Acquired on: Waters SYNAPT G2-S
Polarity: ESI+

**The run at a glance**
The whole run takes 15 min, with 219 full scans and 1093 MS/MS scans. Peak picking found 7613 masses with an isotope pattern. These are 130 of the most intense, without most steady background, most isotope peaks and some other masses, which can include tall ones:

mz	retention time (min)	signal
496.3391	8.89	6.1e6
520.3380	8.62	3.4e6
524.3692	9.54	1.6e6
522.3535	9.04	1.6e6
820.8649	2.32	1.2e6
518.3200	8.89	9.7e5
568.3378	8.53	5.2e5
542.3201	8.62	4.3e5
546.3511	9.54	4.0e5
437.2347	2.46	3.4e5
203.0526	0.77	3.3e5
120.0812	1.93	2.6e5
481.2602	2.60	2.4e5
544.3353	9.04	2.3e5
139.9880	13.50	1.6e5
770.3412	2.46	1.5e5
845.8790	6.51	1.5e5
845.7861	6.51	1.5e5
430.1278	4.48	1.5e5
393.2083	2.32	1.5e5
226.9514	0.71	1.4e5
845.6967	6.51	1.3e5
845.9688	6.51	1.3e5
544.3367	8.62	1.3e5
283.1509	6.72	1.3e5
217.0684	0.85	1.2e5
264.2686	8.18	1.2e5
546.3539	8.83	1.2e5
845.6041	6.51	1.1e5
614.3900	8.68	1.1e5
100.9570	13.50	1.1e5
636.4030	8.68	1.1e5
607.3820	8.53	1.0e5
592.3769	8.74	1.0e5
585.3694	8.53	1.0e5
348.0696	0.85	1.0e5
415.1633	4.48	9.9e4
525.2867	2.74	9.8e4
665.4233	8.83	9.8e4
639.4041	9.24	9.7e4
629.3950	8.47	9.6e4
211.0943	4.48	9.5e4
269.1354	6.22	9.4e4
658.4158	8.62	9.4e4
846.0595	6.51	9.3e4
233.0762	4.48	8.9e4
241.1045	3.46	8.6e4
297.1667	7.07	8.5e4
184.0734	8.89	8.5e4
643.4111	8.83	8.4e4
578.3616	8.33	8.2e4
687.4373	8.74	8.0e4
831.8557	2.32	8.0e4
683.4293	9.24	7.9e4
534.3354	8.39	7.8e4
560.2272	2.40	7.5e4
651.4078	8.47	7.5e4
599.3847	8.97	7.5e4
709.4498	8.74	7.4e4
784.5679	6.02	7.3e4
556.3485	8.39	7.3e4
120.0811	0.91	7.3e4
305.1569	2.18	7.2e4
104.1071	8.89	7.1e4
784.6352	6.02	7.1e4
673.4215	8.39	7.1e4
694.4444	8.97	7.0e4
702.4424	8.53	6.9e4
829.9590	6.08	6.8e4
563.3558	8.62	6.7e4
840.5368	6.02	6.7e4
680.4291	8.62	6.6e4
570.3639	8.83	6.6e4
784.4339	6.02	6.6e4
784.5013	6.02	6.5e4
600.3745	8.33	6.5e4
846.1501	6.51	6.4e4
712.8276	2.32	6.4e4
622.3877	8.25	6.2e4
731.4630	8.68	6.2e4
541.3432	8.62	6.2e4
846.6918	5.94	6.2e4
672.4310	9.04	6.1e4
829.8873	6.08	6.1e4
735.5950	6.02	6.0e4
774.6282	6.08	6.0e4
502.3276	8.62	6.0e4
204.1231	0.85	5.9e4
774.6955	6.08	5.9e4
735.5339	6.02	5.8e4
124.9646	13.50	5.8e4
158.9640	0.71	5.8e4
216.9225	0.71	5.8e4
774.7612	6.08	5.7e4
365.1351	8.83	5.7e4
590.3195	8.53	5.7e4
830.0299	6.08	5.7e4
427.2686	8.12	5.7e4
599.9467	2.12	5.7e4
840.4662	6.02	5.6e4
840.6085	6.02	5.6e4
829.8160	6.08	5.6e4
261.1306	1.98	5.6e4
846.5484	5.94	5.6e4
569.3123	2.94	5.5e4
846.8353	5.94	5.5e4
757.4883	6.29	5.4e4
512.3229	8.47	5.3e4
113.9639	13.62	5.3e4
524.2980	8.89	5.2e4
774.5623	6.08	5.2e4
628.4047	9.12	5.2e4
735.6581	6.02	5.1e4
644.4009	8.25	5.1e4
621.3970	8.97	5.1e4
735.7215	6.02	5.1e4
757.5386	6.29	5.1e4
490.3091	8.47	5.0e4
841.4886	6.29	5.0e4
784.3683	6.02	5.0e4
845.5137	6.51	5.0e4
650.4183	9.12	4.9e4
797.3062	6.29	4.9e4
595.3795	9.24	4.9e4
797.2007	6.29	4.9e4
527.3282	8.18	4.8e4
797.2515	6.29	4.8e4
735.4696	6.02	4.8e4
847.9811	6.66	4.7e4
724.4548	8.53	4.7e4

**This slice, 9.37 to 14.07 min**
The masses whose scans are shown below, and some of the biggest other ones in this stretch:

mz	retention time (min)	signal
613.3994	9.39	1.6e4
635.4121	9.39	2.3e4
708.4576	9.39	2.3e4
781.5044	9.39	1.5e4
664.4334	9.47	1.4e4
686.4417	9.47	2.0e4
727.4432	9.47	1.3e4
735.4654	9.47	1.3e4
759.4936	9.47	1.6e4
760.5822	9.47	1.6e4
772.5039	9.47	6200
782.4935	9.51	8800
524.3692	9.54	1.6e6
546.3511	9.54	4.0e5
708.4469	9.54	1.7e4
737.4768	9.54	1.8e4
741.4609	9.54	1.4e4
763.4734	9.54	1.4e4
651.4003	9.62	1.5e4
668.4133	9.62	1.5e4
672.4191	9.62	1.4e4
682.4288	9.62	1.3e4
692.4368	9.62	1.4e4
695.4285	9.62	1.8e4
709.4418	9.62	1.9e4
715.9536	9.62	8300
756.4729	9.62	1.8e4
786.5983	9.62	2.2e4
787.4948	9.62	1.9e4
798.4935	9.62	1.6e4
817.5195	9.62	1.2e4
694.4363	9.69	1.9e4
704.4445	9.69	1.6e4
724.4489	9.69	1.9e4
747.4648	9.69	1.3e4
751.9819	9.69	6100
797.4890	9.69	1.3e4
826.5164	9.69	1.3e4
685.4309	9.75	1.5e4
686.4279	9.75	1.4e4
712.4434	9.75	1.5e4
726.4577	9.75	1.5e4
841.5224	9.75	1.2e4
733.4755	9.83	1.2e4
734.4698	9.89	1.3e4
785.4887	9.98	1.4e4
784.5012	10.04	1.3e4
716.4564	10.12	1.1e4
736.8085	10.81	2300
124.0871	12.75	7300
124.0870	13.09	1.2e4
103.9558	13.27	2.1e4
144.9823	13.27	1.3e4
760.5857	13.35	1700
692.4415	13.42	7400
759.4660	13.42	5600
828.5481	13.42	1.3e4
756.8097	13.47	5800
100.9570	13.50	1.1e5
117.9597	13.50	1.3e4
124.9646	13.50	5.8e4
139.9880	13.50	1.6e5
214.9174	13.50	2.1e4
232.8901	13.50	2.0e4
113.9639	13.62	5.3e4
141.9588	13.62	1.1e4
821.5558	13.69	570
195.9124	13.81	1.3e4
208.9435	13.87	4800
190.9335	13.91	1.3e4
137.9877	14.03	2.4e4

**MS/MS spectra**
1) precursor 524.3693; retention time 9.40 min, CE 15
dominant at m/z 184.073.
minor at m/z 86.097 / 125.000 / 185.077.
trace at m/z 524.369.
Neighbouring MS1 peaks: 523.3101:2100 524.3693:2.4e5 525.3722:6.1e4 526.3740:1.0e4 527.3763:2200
Composition C26H55NO7P+; not identified further. (p = 1.00). Likely class: Glycerophospholipids.
Peak assignments: 524.369 C26H55NO7P+ precursor; 184.073 C5H15NO4P+; 125.000 C2H6O4P+; 86.097 C5H12N+

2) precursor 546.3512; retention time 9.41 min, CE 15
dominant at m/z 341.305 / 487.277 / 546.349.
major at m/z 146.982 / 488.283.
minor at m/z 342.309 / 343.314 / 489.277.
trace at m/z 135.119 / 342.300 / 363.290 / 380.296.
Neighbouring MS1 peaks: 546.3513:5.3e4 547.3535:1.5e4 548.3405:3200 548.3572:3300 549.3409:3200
Tentatively the lipid LPC 18:0 (C26H54NO7P, [M+Na]+). (p = 0.52).
Peak assignments: 546.349 C26H54NNaO7P+ precursor; 487.277 C23H45NaO7P+ (C3H9N lost); 341.305 C21H41O3+; 146.982 C2H5NaO4P+

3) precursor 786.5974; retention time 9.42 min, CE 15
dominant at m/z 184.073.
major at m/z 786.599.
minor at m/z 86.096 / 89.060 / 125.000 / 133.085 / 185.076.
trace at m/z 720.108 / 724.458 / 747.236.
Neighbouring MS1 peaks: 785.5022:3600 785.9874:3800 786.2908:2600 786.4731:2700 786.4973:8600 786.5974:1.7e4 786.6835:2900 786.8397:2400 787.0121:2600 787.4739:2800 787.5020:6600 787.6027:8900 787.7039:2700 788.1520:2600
Composition C44H85NO8P+; not identified further. (p = 1.00). Likely class: Glycerophospholipids.
Peak assignments: 786.599 C44H85NO8P+ precursor; 184.073 C5H15NO4P+; 125.000 C2H6O4P+; 86.096 C5H12N+

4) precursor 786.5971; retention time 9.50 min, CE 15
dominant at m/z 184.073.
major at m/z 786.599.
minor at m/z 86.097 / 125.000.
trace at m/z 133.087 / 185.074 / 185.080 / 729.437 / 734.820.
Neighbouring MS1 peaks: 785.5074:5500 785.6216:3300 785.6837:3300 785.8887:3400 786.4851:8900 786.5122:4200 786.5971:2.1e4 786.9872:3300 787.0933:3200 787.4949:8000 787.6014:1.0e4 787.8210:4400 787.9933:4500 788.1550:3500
Composition C44H85NO8P+; not identified further. (p = 1.00). Likely class: Glycerophospholipids.
Peak assignments: 786.599 C44H85NO8P+ precursor; 184.073 C5H15NO4P+; 125.000 C2H6O4P+; 86.097 C5H12N+

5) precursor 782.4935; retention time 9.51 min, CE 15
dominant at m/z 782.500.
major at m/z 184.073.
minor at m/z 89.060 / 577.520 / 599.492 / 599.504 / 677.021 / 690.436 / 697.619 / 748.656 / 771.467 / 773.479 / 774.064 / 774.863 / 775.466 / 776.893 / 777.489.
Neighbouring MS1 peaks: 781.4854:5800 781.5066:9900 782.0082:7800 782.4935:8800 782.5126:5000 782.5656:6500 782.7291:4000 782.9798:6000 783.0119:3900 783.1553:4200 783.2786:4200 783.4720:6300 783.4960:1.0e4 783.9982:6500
Reads as multiply charged ion. Another ion of the same compound would help confirm this. (p = 0.90) The spectrum may be mixed.

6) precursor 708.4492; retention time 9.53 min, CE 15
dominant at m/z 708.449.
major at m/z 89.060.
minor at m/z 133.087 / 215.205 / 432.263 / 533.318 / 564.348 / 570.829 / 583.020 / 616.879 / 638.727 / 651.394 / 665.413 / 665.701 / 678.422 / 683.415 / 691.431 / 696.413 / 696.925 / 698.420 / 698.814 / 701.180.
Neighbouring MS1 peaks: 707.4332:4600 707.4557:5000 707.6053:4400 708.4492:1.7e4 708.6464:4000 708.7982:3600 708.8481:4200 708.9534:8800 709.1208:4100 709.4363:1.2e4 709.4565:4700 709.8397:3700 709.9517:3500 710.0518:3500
Reads as multiply charged ion. Another ion of the same compound would help confirm this. (p = 0.90) The spectrum may be mixed.

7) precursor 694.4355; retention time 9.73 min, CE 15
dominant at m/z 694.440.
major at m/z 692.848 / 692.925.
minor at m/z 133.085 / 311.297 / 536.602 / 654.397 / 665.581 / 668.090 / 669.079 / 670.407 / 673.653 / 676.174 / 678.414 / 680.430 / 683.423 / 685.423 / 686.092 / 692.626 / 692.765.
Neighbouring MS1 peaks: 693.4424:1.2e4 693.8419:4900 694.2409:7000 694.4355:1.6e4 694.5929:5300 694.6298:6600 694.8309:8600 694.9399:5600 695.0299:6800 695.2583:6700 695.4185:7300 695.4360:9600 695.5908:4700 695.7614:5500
Reads as multiply charged ion. Another ion of the same compound would help confirm this. (p = 0.90) The spectrum may be mixed.

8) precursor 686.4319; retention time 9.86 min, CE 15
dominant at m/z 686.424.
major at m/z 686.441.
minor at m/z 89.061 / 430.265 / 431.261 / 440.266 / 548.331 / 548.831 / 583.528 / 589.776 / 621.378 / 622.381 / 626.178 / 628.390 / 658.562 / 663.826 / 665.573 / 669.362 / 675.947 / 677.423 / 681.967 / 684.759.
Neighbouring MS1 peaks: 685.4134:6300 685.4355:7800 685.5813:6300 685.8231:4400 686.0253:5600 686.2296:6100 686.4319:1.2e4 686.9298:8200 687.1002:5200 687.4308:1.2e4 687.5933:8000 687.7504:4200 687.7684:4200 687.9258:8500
Reads as multiply charged ion. Another ion of the same compound would help confirm this. (p = 0.90) The spectrum may be mixed.

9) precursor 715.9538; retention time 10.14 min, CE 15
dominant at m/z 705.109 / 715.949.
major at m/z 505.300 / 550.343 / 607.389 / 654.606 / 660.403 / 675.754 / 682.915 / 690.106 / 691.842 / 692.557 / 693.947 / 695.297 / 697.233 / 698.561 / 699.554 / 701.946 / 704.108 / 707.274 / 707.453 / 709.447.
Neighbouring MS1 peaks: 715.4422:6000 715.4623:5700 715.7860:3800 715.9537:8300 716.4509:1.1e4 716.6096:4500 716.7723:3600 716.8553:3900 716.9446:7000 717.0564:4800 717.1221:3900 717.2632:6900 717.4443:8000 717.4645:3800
Reads as multiply charged ion. Another ion of the same compound would help confirm this. (p = 0.90) The spectrum may be mixed.

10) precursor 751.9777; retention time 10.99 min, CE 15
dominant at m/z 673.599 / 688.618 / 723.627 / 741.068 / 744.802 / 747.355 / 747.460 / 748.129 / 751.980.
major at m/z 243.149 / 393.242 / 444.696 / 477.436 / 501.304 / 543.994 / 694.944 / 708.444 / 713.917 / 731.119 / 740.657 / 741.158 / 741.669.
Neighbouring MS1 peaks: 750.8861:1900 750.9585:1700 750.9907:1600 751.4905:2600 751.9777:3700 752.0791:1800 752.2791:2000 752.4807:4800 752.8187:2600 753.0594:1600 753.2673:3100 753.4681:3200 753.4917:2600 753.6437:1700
Reads as multiply charged ion. Another ion of the same compound would help confirm this. (p = 0.90) The spectrum may be mixed.

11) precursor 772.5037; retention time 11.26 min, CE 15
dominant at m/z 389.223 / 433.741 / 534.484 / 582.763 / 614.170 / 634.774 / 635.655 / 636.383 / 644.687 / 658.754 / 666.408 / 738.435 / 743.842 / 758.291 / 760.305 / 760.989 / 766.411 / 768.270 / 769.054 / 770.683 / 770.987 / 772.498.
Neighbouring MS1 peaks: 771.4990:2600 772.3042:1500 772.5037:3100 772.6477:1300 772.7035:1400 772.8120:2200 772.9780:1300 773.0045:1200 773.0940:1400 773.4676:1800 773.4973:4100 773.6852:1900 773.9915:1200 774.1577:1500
Tentative composition C41H75NO10P+. This scan alone may not settle the call. The spectrum may be mixed.

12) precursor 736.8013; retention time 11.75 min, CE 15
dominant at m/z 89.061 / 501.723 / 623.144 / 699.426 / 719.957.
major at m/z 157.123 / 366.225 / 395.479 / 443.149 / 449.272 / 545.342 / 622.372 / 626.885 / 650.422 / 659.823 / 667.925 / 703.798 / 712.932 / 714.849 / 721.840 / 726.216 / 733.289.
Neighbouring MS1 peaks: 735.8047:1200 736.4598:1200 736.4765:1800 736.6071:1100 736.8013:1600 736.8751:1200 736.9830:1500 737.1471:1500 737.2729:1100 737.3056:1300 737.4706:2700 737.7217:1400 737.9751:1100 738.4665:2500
Formula: undetermined. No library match. The spectrum may be mixed.

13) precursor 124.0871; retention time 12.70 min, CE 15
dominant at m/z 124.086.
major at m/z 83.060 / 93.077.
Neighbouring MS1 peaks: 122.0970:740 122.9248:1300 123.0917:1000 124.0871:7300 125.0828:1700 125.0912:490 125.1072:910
Composition C6H10N3+; not identified further. (p = 0.98).
Peak assignments: 124.086 C6H10N3+ precursor; 83.060 C4H7N2+ (C2H3N lost)

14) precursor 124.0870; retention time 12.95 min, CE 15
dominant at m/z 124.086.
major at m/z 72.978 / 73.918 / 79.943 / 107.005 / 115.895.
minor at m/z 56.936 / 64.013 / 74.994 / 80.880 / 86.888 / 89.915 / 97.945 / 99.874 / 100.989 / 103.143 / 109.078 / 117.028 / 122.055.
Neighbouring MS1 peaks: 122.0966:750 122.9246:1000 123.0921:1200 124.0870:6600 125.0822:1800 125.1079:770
Composition C6H10N3+; not identified further. This scan alone may not settle the call. Much of the strong signal is not assigned to this ion.

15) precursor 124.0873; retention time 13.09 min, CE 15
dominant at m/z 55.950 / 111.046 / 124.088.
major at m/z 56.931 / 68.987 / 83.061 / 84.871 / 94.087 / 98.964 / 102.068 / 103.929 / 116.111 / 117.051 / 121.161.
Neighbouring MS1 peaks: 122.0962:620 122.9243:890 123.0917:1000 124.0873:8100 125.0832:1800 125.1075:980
Composition C6H10N3+; not identified further. This scan alone may not settle the call. Much of the strong signal is not assigned to this ion.

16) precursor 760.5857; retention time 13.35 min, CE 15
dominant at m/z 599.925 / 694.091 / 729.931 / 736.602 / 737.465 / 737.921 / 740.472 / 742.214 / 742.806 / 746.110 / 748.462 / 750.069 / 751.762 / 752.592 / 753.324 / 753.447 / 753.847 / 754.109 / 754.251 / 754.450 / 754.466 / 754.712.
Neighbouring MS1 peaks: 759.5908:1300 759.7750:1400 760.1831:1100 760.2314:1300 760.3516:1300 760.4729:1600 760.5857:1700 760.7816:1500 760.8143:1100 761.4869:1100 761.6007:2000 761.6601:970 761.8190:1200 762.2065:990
Composition C42H83NO8P+; not identified further. This scan alone may not settle the call. The spectrum may be mixed.

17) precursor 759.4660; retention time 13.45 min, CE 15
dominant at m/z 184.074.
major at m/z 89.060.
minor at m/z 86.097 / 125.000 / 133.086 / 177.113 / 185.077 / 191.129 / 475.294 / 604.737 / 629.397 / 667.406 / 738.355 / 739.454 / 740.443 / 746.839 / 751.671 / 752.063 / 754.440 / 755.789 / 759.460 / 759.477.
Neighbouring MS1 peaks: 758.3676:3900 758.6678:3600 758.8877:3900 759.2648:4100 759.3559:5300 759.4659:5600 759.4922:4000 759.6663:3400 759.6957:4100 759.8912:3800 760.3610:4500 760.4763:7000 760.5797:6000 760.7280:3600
Formula: undetermined. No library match. The spectrum may be mixed.

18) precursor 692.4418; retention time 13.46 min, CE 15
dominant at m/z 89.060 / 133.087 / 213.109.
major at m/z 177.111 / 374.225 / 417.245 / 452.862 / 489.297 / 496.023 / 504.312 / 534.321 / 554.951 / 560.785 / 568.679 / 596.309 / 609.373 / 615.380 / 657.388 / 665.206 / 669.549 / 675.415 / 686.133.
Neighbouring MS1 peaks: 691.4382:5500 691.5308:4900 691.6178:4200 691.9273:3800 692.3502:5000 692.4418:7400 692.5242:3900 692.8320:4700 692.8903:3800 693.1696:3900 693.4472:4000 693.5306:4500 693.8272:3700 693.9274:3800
Tentative composition C31H66NO15+. The spectrum may be mixed.

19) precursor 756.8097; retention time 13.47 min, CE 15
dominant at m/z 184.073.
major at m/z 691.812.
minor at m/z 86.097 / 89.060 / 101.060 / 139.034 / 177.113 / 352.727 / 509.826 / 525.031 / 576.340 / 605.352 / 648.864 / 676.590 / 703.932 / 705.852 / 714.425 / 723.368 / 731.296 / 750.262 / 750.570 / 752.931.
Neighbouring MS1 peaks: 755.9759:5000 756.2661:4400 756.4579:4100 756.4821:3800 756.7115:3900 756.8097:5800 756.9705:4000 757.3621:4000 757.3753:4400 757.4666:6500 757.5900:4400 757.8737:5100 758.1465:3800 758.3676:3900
Formula: undetermined. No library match. The spectrum may be mixed.

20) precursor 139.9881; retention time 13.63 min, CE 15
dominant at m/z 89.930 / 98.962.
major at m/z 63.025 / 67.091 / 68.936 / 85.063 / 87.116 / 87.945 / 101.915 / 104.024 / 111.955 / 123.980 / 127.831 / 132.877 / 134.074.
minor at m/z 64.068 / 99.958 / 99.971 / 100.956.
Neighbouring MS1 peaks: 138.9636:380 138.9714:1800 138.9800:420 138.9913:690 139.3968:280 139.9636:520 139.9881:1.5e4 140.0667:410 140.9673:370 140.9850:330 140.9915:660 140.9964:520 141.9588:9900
Reads as inorganic or metal-containing ion. This scan alone may not settle the call. (p = 0.78)

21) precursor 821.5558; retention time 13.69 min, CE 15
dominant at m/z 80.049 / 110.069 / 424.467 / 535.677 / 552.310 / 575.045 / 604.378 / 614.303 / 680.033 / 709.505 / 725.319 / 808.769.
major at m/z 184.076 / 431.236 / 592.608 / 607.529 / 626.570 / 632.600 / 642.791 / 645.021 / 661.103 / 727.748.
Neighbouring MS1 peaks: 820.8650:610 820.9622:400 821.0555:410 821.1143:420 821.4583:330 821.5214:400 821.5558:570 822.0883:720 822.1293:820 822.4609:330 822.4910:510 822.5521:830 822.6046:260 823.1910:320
Formula: undetermined. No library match. The spectrum may be mixed.

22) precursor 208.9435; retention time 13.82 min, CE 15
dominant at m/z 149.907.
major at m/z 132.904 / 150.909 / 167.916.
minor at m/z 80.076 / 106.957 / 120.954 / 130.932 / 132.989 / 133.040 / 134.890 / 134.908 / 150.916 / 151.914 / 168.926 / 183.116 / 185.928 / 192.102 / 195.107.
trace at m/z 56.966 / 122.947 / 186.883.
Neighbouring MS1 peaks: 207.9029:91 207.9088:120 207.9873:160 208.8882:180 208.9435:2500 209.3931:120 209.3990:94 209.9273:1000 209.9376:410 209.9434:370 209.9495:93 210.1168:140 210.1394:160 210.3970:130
Reads as inorganic or metal-containing ion. (p = 0.80)

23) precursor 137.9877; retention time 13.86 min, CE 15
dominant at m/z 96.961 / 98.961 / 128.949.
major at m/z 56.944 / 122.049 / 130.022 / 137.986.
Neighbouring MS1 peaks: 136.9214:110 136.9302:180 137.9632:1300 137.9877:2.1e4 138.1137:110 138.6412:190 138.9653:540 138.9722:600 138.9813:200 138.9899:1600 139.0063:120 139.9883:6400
Reads as inorganic or metal-containing ion. This scan alone may not settle the call. (p = 0.78)

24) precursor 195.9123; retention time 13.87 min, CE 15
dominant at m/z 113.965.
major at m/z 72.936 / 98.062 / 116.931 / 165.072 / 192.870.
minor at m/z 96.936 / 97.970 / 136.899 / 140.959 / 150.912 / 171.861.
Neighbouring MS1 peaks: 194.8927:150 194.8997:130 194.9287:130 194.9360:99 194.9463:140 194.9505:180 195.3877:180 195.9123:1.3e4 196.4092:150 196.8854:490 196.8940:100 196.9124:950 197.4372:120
Reads as inorganic or metal-containing ion. This scan alone may not settle the call. (p = 0.78)

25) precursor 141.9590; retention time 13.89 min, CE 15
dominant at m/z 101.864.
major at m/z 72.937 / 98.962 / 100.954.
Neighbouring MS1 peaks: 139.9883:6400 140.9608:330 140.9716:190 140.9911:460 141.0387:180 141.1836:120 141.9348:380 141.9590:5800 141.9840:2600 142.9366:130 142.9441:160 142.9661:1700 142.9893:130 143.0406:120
Reads as inorganic or metal-containing ion. This scan alone may not settle the call. (p = 0.77)

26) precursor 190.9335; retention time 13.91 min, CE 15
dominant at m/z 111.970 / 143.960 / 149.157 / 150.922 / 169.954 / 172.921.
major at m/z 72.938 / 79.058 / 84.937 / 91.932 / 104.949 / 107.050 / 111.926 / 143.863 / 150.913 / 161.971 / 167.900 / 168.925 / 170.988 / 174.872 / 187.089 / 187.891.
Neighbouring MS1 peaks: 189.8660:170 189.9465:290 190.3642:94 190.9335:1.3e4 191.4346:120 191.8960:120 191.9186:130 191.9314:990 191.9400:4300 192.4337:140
Reads as inorganic or metal-containing ion. This scan alone may not settle the call. (p = 0.77)

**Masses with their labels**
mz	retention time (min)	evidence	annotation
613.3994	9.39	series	likely a PEG-type polymer or detergent, one of a series 44.026 Da apart in neutral mass
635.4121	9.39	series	likely a PEG-type polymer or detergent, one of a series 44.026 Da apart in neutral mass
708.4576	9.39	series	likely a PEG-type polymer or detergent, one of a series 44.026 Da apart in neutral mass
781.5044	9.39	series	likely a PEG-type polymer or detergent, one of a series 44.026 Da apart in neutral mass
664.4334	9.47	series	likely a PEG-type polymer or detergent, one of a series 44.026 Da apart in neutral mass
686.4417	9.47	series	likely a PEG-type polymer or detergent, one of a series 44.026 Da apart in neutral mass
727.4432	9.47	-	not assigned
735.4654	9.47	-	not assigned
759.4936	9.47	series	likely a PEG-type polymer or detergent, one of a series 44.026 Da apart in neutral mass
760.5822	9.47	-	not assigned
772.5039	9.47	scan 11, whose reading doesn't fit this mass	not assigned
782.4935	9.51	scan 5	probably a multiply charged ion
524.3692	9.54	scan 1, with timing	probably [M+H]+ of the molecule that gives 546.3511 (tentatively LPC 18:0)
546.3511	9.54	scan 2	tentatively LPC 18:0, C26H54NO7P [M+Na]+
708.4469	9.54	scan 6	probably a multiply charged ion
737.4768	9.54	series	likely a PEG-type polymer or detergent, one of a series 44.026 Da apart in neutral mass
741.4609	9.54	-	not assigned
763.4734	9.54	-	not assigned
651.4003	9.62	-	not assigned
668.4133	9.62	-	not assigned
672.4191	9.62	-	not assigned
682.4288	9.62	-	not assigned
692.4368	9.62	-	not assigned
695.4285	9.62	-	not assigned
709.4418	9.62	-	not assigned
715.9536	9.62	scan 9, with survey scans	probably an isotope peak of 715.4479
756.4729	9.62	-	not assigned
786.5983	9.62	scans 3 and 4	C44H85NO8P+
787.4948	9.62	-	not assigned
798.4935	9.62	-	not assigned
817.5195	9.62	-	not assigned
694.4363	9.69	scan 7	probably a multiply charged ion
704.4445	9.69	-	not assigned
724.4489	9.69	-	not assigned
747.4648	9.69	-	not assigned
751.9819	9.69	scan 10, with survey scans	probably an isotope peak of 751.4839
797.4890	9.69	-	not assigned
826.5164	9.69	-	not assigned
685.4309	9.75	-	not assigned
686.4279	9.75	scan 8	probably a multiply charged ion
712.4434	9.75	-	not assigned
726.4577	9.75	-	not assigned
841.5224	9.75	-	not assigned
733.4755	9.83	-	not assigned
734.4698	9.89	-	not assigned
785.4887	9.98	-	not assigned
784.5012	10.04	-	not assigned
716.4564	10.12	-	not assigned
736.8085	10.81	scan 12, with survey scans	probably an isotope peak of 736.4774
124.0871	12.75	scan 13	C6H10N3+
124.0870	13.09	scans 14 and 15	probably C6H10N3+ (the spectrum may be mixed)
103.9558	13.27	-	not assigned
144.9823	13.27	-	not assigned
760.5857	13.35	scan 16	probably C42H83NO8P+ (the spectrum may be mixed)
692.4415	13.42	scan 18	tentatively C31H66NO15+ (the spectrum may be mixed)
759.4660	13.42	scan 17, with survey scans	probably an isotope peak of 759.1350
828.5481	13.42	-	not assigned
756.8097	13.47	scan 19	not assigned
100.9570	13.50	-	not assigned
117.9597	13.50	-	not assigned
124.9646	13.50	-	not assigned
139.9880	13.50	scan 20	probably an inorganic or metal-containing ion
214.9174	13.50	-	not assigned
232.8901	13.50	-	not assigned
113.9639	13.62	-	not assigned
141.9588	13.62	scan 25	probably an inorganic or metal-containing ion
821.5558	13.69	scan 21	not assigned
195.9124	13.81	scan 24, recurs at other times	probably an inorganic or metal-containing ion (perhaps background, or a peak's tail)
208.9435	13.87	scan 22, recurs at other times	probably an inorganic or metal-containing ion (perhaps background, or a peak's tail)
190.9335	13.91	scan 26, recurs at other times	probably an inorganic or metal-containing ion (perhaps background, or a peak's tail)
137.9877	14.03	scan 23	probably an inorganic or metal-containing ion

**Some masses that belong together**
- At 9.54 min, 2 masses probably come from one molecule, tentatively LPC 18:0 (C26H54NO7P): 546.3511 [M+Na]+ and 524.3692 [M+H]+.